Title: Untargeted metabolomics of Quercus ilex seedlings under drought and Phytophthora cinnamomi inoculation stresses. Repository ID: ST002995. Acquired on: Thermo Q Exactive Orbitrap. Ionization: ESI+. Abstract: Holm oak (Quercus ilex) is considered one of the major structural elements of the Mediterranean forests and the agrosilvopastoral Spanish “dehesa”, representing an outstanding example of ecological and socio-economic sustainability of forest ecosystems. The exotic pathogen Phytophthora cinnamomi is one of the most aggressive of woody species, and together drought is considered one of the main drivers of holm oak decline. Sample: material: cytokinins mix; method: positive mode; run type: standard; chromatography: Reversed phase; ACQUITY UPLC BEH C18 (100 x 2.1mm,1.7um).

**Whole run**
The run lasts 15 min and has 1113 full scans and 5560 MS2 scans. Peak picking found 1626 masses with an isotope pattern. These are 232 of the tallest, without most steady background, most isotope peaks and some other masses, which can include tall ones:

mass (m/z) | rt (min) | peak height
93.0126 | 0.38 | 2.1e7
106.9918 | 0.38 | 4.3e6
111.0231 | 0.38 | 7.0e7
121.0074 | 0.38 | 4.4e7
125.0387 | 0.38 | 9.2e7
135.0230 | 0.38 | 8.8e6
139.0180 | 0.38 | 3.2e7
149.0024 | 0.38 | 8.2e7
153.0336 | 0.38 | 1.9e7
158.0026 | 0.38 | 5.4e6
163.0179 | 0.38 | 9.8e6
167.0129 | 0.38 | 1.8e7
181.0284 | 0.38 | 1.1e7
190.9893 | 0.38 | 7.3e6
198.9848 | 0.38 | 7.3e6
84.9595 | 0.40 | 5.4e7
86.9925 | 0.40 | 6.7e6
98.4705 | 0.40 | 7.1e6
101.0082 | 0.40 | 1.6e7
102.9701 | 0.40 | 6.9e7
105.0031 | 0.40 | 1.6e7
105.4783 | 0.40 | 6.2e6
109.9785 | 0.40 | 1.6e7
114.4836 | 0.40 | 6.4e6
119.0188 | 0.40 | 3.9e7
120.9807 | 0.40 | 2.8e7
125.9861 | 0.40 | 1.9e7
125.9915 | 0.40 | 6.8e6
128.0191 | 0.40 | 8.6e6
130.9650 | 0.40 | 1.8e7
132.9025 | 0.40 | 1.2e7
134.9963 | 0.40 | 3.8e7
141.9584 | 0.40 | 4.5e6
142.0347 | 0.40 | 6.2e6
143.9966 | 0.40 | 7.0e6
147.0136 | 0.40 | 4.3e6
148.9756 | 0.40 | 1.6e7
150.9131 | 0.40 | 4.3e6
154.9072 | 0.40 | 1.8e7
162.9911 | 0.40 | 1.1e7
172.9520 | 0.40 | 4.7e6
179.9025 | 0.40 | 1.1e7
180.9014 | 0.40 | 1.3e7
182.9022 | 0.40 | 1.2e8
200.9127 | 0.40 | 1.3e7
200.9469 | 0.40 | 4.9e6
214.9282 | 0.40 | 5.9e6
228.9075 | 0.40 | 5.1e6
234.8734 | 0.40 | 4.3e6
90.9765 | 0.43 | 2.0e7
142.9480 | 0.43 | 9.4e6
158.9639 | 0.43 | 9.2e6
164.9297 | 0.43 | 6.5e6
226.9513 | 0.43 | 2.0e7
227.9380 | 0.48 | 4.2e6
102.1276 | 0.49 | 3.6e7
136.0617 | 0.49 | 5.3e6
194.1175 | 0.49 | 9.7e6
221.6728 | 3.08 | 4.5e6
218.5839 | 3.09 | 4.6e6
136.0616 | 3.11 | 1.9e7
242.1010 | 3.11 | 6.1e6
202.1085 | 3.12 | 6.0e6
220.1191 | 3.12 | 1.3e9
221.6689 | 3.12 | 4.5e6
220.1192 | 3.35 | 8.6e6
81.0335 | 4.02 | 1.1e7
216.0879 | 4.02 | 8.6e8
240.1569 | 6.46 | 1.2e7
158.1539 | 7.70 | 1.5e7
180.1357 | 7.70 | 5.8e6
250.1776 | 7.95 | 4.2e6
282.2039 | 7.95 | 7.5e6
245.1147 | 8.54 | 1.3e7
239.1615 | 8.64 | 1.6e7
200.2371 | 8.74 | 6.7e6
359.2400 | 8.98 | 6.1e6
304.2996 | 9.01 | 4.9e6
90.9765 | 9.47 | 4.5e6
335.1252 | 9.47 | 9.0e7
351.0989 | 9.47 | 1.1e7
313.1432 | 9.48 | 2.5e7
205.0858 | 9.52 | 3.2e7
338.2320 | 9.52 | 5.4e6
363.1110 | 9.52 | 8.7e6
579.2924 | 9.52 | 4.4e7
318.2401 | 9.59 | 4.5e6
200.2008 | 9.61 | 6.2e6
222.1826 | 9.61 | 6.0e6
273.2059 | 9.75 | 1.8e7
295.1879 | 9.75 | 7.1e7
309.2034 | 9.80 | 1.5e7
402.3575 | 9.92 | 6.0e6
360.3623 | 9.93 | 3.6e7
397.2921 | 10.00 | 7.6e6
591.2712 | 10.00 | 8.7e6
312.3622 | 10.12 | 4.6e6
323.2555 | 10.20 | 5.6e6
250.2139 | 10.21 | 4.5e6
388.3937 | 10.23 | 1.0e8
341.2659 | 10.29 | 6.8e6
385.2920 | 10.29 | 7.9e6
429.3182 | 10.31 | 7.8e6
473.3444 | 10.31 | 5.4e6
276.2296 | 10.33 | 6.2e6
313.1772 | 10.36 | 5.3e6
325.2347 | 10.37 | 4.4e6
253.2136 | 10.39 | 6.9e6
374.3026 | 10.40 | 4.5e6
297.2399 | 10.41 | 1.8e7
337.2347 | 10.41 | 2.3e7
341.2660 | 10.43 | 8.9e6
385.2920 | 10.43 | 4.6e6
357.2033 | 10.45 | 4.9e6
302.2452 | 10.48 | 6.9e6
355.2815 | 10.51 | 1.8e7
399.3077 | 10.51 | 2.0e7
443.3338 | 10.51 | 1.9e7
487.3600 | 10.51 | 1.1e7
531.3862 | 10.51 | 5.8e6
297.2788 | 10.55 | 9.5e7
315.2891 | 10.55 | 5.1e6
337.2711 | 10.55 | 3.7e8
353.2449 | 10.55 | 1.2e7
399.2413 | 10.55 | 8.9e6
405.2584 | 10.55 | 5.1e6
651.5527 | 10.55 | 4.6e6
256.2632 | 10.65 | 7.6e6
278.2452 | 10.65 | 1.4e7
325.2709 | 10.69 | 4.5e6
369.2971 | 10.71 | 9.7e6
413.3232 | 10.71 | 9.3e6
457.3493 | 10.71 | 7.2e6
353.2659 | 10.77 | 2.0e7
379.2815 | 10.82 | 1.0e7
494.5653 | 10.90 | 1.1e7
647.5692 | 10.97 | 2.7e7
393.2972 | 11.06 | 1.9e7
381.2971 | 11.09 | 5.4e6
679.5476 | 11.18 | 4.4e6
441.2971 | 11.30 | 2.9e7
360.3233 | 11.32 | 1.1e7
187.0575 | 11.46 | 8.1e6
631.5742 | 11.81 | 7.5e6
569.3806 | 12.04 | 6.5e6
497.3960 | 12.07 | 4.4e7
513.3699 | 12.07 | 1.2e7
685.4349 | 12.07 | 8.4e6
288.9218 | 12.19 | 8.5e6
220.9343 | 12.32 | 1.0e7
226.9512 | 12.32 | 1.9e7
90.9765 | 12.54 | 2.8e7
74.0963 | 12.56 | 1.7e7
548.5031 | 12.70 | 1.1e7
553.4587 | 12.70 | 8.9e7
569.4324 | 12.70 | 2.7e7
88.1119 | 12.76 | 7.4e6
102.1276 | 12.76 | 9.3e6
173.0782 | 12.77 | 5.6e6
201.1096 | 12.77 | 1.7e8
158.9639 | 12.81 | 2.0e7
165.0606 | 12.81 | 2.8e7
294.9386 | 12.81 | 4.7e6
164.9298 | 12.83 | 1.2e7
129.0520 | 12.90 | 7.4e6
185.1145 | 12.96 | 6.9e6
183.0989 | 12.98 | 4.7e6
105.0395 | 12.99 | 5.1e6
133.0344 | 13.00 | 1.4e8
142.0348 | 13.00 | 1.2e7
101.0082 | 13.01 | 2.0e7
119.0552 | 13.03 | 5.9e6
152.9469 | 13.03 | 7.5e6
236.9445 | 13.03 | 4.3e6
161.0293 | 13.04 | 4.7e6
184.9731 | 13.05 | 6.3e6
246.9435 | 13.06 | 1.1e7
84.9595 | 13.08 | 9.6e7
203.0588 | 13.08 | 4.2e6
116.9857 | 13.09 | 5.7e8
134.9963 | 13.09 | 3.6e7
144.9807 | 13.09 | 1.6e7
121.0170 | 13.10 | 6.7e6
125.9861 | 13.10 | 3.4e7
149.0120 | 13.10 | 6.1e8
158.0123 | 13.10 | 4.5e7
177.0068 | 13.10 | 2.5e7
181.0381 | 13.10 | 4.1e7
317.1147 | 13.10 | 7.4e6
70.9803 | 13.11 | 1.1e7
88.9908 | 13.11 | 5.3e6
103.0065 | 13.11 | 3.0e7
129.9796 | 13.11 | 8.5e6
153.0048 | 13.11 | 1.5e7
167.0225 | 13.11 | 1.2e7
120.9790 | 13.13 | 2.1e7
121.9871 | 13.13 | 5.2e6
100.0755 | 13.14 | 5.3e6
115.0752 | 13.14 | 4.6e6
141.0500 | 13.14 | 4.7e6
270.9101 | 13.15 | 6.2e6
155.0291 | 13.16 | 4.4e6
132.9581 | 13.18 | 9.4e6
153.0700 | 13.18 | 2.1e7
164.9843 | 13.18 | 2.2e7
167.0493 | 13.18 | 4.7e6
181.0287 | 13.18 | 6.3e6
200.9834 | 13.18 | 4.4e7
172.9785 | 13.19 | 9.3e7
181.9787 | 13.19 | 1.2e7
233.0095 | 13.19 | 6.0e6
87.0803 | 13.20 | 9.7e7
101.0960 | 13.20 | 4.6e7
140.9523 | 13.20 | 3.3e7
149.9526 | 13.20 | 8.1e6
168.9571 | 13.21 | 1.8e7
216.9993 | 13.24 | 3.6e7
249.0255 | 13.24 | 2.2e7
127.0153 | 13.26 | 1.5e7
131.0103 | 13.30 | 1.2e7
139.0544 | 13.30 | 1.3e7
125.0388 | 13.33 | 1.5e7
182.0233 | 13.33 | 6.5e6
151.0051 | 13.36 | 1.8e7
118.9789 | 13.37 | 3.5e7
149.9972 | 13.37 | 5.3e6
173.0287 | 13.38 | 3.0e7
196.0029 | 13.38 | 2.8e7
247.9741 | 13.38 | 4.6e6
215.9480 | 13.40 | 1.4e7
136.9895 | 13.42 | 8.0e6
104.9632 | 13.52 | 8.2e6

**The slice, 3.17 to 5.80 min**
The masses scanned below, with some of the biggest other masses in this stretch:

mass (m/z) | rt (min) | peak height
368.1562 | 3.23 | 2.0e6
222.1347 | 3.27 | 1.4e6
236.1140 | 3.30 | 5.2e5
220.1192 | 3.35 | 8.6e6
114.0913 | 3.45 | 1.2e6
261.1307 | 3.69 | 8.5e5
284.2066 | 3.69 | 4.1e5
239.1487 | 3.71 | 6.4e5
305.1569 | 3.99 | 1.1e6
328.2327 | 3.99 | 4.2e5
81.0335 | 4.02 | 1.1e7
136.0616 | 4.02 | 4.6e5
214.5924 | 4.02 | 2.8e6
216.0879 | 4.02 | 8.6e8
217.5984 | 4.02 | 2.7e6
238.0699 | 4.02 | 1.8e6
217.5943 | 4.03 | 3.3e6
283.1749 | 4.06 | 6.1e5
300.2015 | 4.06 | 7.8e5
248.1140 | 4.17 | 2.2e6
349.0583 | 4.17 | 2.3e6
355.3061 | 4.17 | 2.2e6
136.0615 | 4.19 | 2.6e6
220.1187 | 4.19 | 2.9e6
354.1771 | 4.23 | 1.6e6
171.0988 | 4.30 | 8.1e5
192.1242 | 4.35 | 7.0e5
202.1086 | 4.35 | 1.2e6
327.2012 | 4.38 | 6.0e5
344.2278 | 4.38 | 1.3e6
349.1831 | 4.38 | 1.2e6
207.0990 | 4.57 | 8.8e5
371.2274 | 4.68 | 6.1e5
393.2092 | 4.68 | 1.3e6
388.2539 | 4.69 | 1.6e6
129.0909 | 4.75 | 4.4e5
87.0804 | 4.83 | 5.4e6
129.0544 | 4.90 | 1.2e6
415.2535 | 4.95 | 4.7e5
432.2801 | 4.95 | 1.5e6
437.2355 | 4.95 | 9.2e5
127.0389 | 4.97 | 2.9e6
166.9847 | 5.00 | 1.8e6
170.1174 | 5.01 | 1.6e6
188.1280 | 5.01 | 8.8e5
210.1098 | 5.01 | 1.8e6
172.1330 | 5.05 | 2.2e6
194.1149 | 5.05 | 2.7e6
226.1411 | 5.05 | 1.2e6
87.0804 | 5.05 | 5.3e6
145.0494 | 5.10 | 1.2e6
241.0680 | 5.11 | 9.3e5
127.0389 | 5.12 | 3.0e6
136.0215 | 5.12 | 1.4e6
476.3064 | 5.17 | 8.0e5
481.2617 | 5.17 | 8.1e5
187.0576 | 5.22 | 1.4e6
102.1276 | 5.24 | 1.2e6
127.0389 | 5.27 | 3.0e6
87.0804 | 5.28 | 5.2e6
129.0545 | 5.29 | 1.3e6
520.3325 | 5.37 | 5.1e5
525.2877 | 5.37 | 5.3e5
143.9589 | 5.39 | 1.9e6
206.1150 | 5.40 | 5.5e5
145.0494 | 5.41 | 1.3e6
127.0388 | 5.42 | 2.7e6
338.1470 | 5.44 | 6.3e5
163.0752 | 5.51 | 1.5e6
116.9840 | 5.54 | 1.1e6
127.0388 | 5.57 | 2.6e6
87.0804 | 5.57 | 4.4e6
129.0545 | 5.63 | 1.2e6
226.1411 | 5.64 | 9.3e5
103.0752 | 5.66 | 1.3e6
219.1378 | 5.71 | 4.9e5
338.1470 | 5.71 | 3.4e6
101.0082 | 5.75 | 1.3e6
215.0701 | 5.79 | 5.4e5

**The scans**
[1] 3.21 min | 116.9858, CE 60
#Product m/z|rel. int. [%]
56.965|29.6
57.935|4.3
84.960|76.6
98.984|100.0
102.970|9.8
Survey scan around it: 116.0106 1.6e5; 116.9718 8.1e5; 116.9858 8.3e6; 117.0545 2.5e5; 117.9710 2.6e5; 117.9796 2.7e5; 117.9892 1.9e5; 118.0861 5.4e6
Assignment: Reads as inorganic or metal-containing ion.

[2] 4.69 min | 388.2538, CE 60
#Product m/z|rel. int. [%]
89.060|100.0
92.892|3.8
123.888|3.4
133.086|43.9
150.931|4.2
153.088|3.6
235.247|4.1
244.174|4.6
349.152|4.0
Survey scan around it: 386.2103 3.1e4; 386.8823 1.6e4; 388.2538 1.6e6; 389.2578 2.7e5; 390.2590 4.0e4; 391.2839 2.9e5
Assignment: [M+NH4]+ of C16H34O9, probably Octaethylene glycol, OCCOCCOCCOCCOCCOCCOCCOCCO.
Possible structures for C16H34O9 [M+NH4]+ (probability): Octaethylene glycol, OCCOCCOCCOCCOCCOCCOCCOCCO, p=0.80; not listed, p=0.20
Fragment ions: 133.086 C6H13O3+; 89.060 C4H9O2+

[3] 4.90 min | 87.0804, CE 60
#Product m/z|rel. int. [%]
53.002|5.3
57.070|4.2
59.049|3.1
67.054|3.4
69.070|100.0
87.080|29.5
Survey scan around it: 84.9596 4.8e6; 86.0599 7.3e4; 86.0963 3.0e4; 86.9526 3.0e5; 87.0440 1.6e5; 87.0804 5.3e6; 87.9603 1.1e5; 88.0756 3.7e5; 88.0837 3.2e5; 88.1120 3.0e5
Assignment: Ion C5H11O+, likely [M+H]+ of C5H10O; structure open.
Possible structures for C5H10O [M+H]+ (probability): Cyclopentanol, OC1CCCC1, p=0.25; 2-Methyltetrahydrofuran, CC1CCCO1, p=0.05; Isoprenol, C=C(C)CCO, p=0.04; Tetrahydropyran, C1CCOCC1, p=0.03; not listed, p=0.63
Fragment ions: 87.080 C5H11O+ precursor; 69.070 C5H9+; 57.070 C4H9+

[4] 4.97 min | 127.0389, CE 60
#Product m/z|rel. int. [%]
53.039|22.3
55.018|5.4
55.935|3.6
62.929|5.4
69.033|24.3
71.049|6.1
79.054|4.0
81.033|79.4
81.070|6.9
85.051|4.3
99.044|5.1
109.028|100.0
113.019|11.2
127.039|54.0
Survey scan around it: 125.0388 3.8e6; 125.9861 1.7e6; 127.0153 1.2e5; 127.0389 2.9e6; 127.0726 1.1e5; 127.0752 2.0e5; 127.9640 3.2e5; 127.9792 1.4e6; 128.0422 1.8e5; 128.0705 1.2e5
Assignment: The ion is C6H7O3+.
Fragment ions: 127.039 C6H7O3+ precursor; 109.028 C6H5O2+; 99.044 C5H7O2+; 81.033 C5H5O+; 71.049 C4H7O+; 69.033 C4H5O+; 55.018 C3H3O+; 53.039 C4H5+

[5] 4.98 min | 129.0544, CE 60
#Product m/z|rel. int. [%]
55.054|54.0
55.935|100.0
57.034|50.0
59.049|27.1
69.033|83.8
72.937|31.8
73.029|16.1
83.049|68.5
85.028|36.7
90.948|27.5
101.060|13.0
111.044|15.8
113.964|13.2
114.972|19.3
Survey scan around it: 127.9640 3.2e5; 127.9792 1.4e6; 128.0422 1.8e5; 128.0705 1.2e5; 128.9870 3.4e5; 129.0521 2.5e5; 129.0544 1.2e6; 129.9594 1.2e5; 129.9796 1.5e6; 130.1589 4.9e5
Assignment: The ion is C6H9O3+.
Fragment ions: 111.044 C6H7O2+; 101.060 C5H9O2+; 85.028 C4H5O2+; 83.049 C5H7O+; 73.029 C3H5O2+; 69.033 C4H5O+; 59.049 C3H7O+; 57.034 C3H5O+; 55.054 C4H7+

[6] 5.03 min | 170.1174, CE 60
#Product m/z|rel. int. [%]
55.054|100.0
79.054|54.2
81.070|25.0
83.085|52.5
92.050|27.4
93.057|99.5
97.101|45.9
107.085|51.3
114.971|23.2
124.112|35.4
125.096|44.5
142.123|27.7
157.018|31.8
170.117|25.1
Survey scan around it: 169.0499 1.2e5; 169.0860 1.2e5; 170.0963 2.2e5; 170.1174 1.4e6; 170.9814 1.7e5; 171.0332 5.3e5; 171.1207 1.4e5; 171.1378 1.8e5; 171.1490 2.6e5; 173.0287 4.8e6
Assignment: Ion C9H16NO2+, likely [M+H]+ of C9H15NO2; structure open.
Fragment ions: 170.117 C9H16NO2+ precursor; 142.123 C8H16NO+; 125.096 C8H13O+; 124.112 C8H14N+; 107.085 C8H11+; 97.101 C7H13+; 93.057 C6H7N+•; 92.050 C6H6N+; 83.085 C6H11+; 81.070 C6H9+; 79.054 C6H7+; 55.054 C4H7+

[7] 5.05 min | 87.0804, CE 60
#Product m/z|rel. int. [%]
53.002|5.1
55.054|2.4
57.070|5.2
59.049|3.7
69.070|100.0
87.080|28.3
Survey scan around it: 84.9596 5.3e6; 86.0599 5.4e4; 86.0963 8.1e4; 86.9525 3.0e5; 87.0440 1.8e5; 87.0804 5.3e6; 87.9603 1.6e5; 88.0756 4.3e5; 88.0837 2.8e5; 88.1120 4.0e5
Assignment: Ion C5H11O+, likely [M+H]+ of C5H10O; structure open.
Possible structures for C5H10O [M+H]+ (probability): Cyclopentanol, OC1CCCC1, p=0.25; 2-Methyltetrahydrofuran, CC1CCCO1, p=0.05; Isoprenol, C=C(C)CCO, p=0.04; Tetrahydropyran, C1CCOCC1, p=0.03; not listed, p=0.63
Fragment ions: 87.080 C5H11O+ precursor; 69.070 C5H9+; 57.070 C4H9+

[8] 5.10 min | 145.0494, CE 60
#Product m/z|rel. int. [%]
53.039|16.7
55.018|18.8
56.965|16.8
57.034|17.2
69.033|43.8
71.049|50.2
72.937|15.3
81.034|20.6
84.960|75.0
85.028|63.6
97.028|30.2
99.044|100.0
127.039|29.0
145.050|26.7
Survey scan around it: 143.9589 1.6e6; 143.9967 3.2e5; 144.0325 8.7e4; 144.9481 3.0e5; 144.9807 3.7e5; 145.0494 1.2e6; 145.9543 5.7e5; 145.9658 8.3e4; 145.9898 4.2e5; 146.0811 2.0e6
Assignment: The ion is C6H9O4+.
Fragment ions: 145.050 C6H9O4+ precursor; 127.039 C6H7O3+; 99.044 C5H7O2+; 97.028 C5H5O2+; 85.028 C4H5O2+; 81.034 C5H5O+; 71.049 C4H7O+; 69.033 C4H5O+; 57.034 C3H5O+; 55.018 C3H3O+; 53.039 C4H5+

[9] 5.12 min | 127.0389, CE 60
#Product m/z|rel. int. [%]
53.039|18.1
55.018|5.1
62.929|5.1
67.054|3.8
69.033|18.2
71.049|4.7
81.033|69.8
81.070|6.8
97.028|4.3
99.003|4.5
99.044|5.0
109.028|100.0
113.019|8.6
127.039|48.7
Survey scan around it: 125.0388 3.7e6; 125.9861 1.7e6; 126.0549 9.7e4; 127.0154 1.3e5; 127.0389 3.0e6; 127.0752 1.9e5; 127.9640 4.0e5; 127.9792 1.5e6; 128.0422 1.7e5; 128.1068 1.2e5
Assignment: The ion is C6H7O3+.
Fragment ions: 127.039 C6H7O3+ precursor; 109.028 C6H5O2+; 99.044 C5H7O2+; 97.028 C5H5O2+; 81.033 C5H5O+; 71.049 C4H7O+; 69.033 C4H5O+; 55.018 C3H3O+; 53.039 C4H5+

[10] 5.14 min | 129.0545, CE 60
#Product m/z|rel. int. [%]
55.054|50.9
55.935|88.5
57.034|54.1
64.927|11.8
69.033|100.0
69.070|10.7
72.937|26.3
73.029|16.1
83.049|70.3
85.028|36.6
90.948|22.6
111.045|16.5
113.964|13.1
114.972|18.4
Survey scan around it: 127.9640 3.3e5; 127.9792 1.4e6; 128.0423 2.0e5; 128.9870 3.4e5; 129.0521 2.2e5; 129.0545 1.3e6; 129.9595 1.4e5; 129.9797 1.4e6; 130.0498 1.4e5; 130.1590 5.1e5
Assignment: The ion is C6H9O3+.
Fragment ions: 111.045 C6H7O2+; 85.028 C4H5O2+; 83.049 C5H7O+; 73.029 C3H5O2+; 69.033 C4H5O+; 57.034 C3H5O+; 55.054 C4H7+

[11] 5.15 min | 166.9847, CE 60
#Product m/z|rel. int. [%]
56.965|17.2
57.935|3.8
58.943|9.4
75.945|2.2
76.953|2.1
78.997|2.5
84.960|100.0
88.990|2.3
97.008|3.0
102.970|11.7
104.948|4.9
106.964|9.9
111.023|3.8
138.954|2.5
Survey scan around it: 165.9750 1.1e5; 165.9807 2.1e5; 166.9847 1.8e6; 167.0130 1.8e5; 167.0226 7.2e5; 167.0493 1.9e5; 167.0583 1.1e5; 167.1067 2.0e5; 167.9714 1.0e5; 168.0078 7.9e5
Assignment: Reads as inorganic or metal-containing ion.

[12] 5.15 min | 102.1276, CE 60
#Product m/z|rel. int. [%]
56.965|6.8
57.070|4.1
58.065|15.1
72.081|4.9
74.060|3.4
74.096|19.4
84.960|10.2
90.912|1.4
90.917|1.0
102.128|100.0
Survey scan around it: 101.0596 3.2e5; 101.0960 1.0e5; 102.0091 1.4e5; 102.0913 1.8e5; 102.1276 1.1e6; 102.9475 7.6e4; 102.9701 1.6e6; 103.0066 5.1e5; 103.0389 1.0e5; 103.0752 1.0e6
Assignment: Ion C6H16N+, likely [M+H]+ of C6H15N; structure open. Class: Organonitrogen compounds.
Possible structures for C6H15N [M+H]+ (probability): Triethylamine, CCN(CC)CC, p=0.43; not listed, p=0.57
Fragment ions: 102.128 C6H16N+ precursor; 74.096 C4H12N+; 72.081 C4H10N+; 58.065 C3H8N+; 57.070 C4H9+

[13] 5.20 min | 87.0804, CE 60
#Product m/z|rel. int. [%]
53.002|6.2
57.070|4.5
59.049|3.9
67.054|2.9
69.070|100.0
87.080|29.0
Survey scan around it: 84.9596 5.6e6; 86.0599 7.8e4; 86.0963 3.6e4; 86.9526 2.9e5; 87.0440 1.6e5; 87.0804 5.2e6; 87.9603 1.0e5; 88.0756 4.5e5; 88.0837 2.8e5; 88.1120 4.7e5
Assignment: Ion C5H11O+, likely [M+H]+ of C5H10O; structure open.
Possible structures for C5H10O [M+H]+ (probability): Cyclopentanol, OC1CCCC1, p=0.25; 2-Methyltetrahydrofuran, CC1CCCO1, p=0.05; Isoprenol, C=C(C)CCO, p=0.04; Tetrahydropyran, C1CCOCC1, p=0.03; not listed, p=0.63
Fragment ions: 87.080 C5H11O+ precursor; 69.070 C5H9+; 57.070 C4H9+

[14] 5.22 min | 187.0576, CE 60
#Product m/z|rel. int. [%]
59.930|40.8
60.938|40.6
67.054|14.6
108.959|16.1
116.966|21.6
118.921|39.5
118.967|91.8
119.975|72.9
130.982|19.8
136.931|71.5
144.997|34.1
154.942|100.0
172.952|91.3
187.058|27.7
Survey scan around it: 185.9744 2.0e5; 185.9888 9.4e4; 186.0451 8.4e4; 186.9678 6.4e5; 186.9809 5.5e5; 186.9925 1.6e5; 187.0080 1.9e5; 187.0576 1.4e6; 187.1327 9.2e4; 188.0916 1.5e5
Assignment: Reads as inorganic or metal-containing ion. The spectrum may be mixed.

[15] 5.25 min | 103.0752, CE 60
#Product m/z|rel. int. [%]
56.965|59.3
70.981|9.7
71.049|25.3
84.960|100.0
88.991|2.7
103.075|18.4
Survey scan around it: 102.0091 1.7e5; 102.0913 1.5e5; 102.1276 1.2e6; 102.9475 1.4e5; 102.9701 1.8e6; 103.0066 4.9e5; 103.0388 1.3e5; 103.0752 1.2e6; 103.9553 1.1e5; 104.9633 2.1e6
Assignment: Ion C5H11O2+, likely [M+H]+ of C5H10O2; structure open. Much of the strong signal is not assigned to this ion. The spectrum may be mixed.

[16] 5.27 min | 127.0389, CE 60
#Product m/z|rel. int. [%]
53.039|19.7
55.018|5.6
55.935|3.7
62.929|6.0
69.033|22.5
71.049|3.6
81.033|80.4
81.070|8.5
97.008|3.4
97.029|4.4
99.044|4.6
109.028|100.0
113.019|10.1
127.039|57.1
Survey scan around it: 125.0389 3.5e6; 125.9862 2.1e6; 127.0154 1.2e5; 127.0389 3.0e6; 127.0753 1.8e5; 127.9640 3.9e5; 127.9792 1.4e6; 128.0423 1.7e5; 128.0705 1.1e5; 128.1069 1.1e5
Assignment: The ion is C6H7O3+. Class: Organooxygen compounds.
Fragment ions: 127.039 C6H7O3+ precursor; 109.028 C6H5O2+; 99.044 C5H7O2+; 97.029 C5H5O2+; 81.033 C5H5O+; 69.033 C4H5O+; 55.018 C3H3O+; 53.039 C4H5+

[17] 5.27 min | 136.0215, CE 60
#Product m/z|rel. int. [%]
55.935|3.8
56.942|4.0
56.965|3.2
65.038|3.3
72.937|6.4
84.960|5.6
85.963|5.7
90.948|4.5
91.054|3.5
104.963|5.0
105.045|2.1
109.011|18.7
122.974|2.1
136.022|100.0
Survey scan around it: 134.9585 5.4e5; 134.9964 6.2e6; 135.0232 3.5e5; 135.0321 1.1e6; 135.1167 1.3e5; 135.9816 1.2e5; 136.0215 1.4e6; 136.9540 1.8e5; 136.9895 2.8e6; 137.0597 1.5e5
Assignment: The ion is C7H6NS+.

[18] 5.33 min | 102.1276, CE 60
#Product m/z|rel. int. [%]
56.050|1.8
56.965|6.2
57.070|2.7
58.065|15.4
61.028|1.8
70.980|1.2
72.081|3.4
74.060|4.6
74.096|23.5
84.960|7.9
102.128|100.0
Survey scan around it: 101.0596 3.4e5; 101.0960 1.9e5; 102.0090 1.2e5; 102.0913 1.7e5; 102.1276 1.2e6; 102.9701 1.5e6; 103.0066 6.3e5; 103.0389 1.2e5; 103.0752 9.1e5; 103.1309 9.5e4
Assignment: Ion C6H16N+, likely [M+H]+ of C6H15N; structure open. Class: Organonitrogen compounds.
Possible structures for C6H15N [M+H]+ (probability): Triethylamine, CCN(CC)CC, p=0.43; not listed, p=0.57
Fragment ions: 102.128 C6H16N+ precursor; 74.096 C4H12N+; 72.081 C4H10N+; 58.065 C3H8N+; 57.070 C4H9+

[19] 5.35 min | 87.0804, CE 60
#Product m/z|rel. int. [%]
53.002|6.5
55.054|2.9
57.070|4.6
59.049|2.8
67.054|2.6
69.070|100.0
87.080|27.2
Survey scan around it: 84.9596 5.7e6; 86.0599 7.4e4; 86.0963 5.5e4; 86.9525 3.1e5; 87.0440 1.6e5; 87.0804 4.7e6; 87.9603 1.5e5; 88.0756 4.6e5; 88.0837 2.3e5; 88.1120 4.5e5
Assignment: Ion C5H11O+, likely [M+H]+ of C5H10O; structure open.
Possible structures for C5H10O [M+H]+ (probability): Cyclopentanol, OC1CCCC1, p=0.25; 2-Methyltetrahydrofuran, CC1CCCO1, p=0.05; Isoprenol, C=C(C)CCO, p=0.04; Tetrahydropyran, C1CCOCC1, p=0.03; not listed, p=0.63
Fragment ions: 87.080 C5H11O+ precursor; 69.070 C5H9+; 57.070 C4H9+

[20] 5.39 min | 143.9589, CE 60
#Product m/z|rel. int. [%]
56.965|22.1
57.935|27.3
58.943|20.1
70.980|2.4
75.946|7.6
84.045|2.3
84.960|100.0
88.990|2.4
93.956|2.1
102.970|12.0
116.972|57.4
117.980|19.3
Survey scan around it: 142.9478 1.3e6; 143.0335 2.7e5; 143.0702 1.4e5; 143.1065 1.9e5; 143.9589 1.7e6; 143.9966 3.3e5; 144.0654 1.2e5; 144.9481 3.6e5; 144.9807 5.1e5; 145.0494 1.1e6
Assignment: Reads as inorganic or metal-containing ion.

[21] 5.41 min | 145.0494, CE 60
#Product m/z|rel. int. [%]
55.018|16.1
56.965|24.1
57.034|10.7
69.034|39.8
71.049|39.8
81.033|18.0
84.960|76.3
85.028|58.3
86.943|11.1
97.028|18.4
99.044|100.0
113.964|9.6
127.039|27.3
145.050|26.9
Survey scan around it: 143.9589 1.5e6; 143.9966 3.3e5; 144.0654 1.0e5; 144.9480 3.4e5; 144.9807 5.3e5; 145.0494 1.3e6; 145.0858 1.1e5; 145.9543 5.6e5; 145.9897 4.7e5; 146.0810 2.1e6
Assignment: The ion is C6H9O4+.
Fragment ions: 145.050 C6H9O4+ precursor; 127.039 C6H7O3+; 99.044 C5H7O2+; 97.028 C5H5O2+; 85.028 C4H5O2+; 81.033 C5H5O+; 71.049 C4H7O+; 69.034 C4H5O+; 57.034 C3H5O+; 55.018 C3H3O+

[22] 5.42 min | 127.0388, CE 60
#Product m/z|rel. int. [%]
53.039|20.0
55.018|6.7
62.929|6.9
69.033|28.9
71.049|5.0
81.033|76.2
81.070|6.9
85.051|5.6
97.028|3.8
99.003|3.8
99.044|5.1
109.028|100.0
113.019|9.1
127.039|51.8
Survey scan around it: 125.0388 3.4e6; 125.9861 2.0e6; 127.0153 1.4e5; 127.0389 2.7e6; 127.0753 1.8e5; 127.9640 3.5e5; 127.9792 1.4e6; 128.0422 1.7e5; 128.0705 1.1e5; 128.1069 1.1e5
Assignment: The ion is C6H7O3+.
Fragment ions: 127.039 C6H7O3+ precursor; 109.028 C6H5O2+; 99.044 C5H7O2+; 81.033 C5H5O+; 71.049 C4H7O+; 69.033 C4H5O+; 55.018 C3H3O+; 53.039 C4H5+

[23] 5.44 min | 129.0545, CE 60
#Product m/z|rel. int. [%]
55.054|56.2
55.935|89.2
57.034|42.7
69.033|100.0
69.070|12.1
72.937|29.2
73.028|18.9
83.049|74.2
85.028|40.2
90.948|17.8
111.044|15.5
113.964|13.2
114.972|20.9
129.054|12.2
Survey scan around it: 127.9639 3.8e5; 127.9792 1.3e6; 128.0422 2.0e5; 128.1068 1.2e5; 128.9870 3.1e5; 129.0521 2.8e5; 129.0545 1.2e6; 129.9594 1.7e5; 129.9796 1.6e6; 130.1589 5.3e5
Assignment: The ion is C6H9O3+.
Fragment ions: 129.054 C6H9O3+ precursor; 111.044 C6H7O2+; 85.028 C4H5O2+; 83.049 C5H7O+; 73.028 C3H5O2+; 69.033 C4H5O+; 57.034 C3H5O+; 55.054 C4H7+

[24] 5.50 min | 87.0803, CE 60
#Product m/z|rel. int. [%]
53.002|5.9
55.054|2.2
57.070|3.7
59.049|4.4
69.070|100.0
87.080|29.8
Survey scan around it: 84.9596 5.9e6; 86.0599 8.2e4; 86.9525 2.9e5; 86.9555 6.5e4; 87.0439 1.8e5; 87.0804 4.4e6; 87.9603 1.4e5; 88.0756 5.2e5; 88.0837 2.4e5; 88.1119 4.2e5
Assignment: Ion C5H11O+, likely [M+H]+ of C5H10O; structure open.
Possible structures for C5H10O [M+H]+ (probability): Cyclopentanol, OC1CCCC1, p=0.25; 2-Methyltetrahydrofuran, CC1CCCO1, p=0.05; Isoprenol, C=C(C)CCO, p=0.04; Tetrahydropyran, C1CCOCC1, p=0.03; not listed, p=0.63
Fragment ions: 87.080 C5H11O+ precursor; 69.070 C5H9+; 59.049 C3H7O+

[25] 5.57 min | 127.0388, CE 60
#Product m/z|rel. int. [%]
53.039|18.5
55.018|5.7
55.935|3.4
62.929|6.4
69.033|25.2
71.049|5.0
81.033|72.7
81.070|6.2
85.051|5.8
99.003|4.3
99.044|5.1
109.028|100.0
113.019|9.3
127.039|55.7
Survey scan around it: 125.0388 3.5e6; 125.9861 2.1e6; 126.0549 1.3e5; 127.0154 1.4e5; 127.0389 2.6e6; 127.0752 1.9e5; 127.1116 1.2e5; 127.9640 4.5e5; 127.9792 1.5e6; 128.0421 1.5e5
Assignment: The ion is C6H7O3+. Class: Organooxygen compounds.
Fragment ions: 127.039 C6H7O3+ precursor; 109.028 C6H5O2+; 99.044 C5H7O2+; 81.033 C5H5O+; 71.049 C4H7O+; 69.033 C4H5O+; 55.018 C3H3O+; 53.039 C4H5+

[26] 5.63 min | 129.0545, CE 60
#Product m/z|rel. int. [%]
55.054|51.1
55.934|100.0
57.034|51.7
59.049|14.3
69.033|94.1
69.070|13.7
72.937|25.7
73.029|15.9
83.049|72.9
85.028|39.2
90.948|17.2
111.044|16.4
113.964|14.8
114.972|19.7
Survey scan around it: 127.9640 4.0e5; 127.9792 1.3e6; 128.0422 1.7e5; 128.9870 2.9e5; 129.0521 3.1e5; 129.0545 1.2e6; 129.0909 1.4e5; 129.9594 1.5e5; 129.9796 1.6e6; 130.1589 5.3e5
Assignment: The ion is C6H9O3+.
Fragment ions: 111.044 C6H7O2+; 85.028 C4H5O2+; 83.049 C5H7O+; 73.029 C3H5O2+; 69.033 C4H5O+; 59.049 C3H7O+; 57.034 C3H5O+; 55.054 C4H7+

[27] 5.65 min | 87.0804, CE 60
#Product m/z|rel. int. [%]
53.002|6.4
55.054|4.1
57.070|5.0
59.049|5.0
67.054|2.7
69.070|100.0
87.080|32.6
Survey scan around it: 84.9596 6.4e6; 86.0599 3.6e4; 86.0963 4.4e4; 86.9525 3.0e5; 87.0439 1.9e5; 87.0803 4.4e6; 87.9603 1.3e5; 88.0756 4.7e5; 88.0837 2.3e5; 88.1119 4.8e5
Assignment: Ion C5H11O+, likely [M+H]+ of C5H10O; structure open.
Possible structures for C5H10O [M+H]+ (probability): Cyclopentanol, OC1CCCC1, p=0.25; 2-Methyltetrahydrofuran, CC1CCCO1, p=0.05; Isoprenol, C=C(C)CCO, p=0.04; Tetrahydropyran, C1CCOCC1, p=0.03; not listed, p=0.63
Fragment ions: 87.080 C5H11O+ precursor; 69.070 C5H9+; 59.049 C3H7O+; 57.070 C4H9+; 55.054 C4H7+

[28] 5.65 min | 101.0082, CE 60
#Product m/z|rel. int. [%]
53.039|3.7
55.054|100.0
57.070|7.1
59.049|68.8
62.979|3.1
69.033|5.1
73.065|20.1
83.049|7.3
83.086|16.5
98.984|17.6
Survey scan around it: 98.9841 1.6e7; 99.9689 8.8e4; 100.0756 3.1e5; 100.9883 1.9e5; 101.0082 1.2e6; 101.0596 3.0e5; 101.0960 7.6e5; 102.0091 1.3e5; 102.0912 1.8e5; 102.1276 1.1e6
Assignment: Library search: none. No formula scored well. The spectrum may be mixed.

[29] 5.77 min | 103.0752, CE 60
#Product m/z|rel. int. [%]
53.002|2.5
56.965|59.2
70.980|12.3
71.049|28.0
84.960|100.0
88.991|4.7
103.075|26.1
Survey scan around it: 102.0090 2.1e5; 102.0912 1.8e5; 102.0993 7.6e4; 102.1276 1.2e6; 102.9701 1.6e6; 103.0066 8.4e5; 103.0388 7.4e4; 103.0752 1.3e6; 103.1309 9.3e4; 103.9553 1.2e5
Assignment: Ion C5H11O2+, likely [M+H]+ of C5H10O2; structure open. Much of the strong signal is not assigned to this ion. The spectrum may be mixed.

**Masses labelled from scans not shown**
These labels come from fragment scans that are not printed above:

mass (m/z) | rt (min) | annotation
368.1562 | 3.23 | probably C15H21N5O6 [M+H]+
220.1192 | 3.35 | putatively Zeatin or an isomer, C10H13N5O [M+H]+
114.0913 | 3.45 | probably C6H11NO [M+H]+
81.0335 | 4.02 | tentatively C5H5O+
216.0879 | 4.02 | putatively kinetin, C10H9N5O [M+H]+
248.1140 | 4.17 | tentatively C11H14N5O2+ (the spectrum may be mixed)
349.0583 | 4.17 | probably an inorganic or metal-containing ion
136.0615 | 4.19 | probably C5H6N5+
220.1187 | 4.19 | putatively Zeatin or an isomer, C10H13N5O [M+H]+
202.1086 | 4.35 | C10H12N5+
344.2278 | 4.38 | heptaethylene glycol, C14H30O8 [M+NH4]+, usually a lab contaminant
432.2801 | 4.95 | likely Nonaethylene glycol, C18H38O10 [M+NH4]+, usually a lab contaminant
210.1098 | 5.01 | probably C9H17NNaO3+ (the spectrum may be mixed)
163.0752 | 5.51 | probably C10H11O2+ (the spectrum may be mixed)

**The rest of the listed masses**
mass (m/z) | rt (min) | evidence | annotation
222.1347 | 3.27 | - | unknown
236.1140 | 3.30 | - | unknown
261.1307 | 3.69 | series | likely an ethoxylated polymer, in a series with steps of C2H4O
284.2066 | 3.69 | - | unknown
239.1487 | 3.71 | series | likely an ethoxylated polymer, in a series with steps of C2H4O
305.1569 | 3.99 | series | likely an ethoxylated polymer, in a series with steps of C2H4O
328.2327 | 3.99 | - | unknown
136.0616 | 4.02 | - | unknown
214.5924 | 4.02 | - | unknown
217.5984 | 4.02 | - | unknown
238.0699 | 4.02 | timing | probably [M+Na]+ of the molecule that gives 216.0879 (putatively kinetin)
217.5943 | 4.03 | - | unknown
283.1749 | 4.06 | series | likely an ethoxylated polymer, in a series with steps of C2H4O
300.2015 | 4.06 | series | likely an ethoxylated polymer, in a series with steps of C2H4O
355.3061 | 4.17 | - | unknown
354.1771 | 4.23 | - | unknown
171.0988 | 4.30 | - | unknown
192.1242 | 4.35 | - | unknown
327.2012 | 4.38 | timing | probably [M+H]+ of the molecule that gives 344.2278 (heptaethylene glycol), usually a lab contaminant
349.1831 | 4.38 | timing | probably [M+Na]+ of the molecule that gives 344.2278 (heptaethylene glycol), usually a lab contaminant
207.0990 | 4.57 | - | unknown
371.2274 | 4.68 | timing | probably [M+H]+ of the molecule that gives 388.2539 (likely Octaethylene glycol), usually a lab contaminant
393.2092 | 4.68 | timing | probably [M+Na]+ of the molecule that gives 388.2539 (likely Octaethylene glycol), usually a lab contaminant
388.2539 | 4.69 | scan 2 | likely Octaethylene glycol, C16H34O9 [M+NH4]+, usually a lab contaminant
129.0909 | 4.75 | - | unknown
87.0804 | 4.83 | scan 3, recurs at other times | probably C5H10O [M+H]+ (perhaps background, or a peak's tail)
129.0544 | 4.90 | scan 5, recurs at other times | C6H9O3+ (perhaps background, or a peak's tail)
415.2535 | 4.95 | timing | probably [M+H]+ of the molecule that gives 432.2801 (likely Nonaethylene glycol), usually a lab contaminant
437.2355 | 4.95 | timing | probably [M+Na]+ of the molecule that gives 432.2801 (likely Nonaethylene glycol), usually a lab contaminant
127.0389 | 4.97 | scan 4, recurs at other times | C6H7O3+ (perhaps background, or a peak's tail)
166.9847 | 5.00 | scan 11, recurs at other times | probably an inorganic or metal-containing ion (perhaps background, or a peak's tail)
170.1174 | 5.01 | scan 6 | probably C9H15NO2 [M+H]+
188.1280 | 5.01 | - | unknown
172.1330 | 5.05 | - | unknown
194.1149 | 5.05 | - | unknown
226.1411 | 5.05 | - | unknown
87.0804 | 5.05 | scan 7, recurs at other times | probably C5H10O [M+H]+ (perhaps background, or a peak's tail)
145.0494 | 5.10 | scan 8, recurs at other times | C6H9O4+ (perhaps background, or a peak's tail)
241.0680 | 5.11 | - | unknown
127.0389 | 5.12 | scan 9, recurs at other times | C6H7O3+ (perhaps background, or a peak's tail)
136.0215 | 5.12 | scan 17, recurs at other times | probably C7H6NS+ (perhaps background, or a peak's tail)
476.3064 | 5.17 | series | likely an ethoxylated polymer, in a series with steps of C2H4O
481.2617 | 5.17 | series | likely an ethoxylated polymer, in a series with steps of C2H4O
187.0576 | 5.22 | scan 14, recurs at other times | probably an inorganic or metal-containing ion (perhaps background, or a peak's tail)
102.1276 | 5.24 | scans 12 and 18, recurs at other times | probably C6H15N [M+H]+ (perhaps background, or a peak's tail)
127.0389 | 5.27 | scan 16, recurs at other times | C6H7O3+ (perhaps background, or a peak's tail)
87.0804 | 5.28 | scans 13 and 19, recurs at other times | probably C5H10O [M+H]+ (perhaps background, or a peak's tail)
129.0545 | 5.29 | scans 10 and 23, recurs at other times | C6H9O3+ (perhaps background, or a peak's tail)
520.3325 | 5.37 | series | likely an ethoxylated polymer, in a series with steps of C2H4O
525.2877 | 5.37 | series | likely an ethoxylated polymer, in a series with steps of C2H4O
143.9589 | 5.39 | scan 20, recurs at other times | probably an inorganic or metal-containing ion (perhaps background, or a peak's tail)
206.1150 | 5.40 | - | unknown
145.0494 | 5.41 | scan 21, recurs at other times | C6H9O4+ (perhaps background, or a peak's tail)
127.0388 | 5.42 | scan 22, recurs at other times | C6H7O3+ (perhaps background, or a peak's tail)
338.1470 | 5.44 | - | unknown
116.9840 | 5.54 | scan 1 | probably an inorganic or metal-containing ion
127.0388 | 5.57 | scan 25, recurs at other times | C6H7O3+ (perhaps background, or a peak's tail)
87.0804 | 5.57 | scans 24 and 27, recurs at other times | probably C5H10O [M+H]+ (perhaps background, or a peak's tail)
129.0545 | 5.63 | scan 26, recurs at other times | C6H9O3+ (perhaps background, or a peak's tail)
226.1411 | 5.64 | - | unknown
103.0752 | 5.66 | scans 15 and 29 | probably C5H10O2 [M+H]+ (the spectrum may be mixed)
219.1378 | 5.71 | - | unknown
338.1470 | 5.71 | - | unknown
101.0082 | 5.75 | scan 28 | unknown
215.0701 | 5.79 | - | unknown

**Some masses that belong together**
- At 4.02 min, 2 masses probably come from one molecule, putatively kinetin (C10H9N5O): 216.0879 [M+H]+ and 238.0699 [M+Na]+.
- At 4.38 min, 3 masses probably come from one molecule, heptaethylene glycol (C14H30O8), usually a lab contaminant: 344.2278 [M+NH4]+, 327.2012 [M+H]+ and 349.1831 [M+Na]+.
- At 4.69 min, 3 masses probably come from one molecule, likely Octaethylene glycol (C16H34O9), usually a lab contaminant: 388.2539 [M+NH4]+, 371.2274 [M+H]+ and 393.2092 [M+Na]+.
- At 4.95 min, 3 masses probably come from one molecule, likely Nonaethylene glycol (C18H38O10), usually a lab contaminant: 432.2801 [M+NH4]+, 415.2535 [M+H]+ and 437.2355 [M+Na]+.